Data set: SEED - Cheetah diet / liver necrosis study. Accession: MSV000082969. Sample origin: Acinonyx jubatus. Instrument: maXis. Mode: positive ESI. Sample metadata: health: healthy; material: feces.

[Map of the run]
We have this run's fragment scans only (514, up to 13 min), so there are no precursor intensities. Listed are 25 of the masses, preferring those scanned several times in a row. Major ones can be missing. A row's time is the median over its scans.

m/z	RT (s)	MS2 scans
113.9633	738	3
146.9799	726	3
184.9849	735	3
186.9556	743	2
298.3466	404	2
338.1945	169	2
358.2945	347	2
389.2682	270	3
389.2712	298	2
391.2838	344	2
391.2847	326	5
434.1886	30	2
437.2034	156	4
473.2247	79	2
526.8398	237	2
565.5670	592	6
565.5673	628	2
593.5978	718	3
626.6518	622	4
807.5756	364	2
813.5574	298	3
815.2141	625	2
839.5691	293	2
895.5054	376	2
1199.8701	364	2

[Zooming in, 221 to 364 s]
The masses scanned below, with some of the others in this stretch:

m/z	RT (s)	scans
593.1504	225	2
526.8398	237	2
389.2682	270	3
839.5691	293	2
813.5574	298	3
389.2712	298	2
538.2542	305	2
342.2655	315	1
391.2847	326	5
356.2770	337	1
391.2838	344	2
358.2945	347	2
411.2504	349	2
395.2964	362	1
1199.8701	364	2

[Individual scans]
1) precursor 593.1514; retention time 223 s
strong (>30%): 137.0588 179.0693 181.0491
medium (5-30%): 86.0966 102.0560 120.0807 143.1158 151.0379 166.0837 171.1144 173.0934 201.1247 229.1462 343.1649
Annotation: Low-mass fragments fit 120.0807 C8H10N+, 86.0966 C5H12N+. Formula: undetermined. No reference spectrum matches.

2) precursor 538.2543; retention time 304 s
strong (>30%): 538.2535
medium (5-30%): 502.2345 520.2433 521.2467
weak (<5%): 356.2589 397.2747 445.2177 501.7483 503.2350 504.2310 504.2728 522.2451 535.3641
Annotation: Neutral losses: H2O to 520.2433, 2 H2O to 502.2345. Formula: undetermined. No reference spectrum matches.

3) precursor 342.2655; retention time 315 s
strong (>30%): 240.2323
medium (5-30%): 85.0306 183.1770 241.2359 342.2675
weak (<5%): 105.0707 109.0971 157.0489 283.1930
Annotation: Ion formula probably C19H36NO4+. Likely class: Fatty Acyls. A better scan would help confirm this.
Peak assignments: 240.2323: C15H30NO+

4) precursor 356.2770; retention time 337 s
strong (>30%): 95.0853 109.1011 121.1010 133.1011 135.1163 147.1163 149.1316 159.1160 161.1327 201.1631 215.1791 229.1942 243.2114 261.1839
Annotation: Tentatively the lipid CAR 13:1 (C20H38NO4, [M]+). A better scan would help confirm this.
Peak assignments: 95.0853: C7H11+ | 109.1011: C8H13+ | 121.1010: C9H13+ | 133.1011: C10H13+ | 135.1163: C10H15+ | 147.1163: C11H15+ | 149.1316: C11H17+ | 159.1160: C12H15+ | 161.1327: C12H17+ | 229.1942: C17H25+ | 243.2114: C18H27+ | 261.1839: C17H25O2+

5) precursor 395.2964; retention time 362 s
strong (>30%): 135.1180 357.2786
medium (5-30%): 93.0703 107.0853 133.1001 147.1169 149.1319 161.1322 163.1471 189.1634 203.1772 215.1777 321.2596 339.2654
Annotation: Ion formula probably C27H39O2+. Another ion of the same compound would help confirm this.
Peak assignments: 93.0703: C7H9+ | 107.0853: C8H11+ | 133.1001: C10H13+ | 147.1169: C11H15+ | 149.1319: C11H17+ | 161.1322: C12H17+ | 163.1471: C12H19+ | 189.1634: C14H21+ | 215.1777: C16H23+ | 339.2654: C24H35O+ | 357.2786: C24H37O2+

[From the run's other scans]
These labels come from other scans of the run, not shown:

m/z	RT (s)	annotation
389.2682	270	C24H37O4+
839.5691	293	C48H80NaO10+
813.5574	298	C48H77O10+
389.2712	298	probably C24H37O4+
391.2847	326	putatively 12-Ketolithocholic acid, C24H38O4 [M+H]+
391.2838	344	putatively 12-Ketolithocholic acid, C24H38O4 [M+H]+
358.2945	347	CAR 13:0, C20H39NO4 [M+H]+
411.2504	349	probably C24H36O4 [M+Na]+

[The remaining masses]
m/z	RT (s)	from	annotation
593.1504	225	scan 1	unknown
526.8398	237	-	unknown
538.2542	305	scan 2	unknown
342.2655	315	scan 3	tentatively C19H36NO4+
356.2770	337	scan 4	tentatively CAR 13:1, C20H38NO4 [M]+
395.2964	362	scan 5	tentatively C27H39O2+
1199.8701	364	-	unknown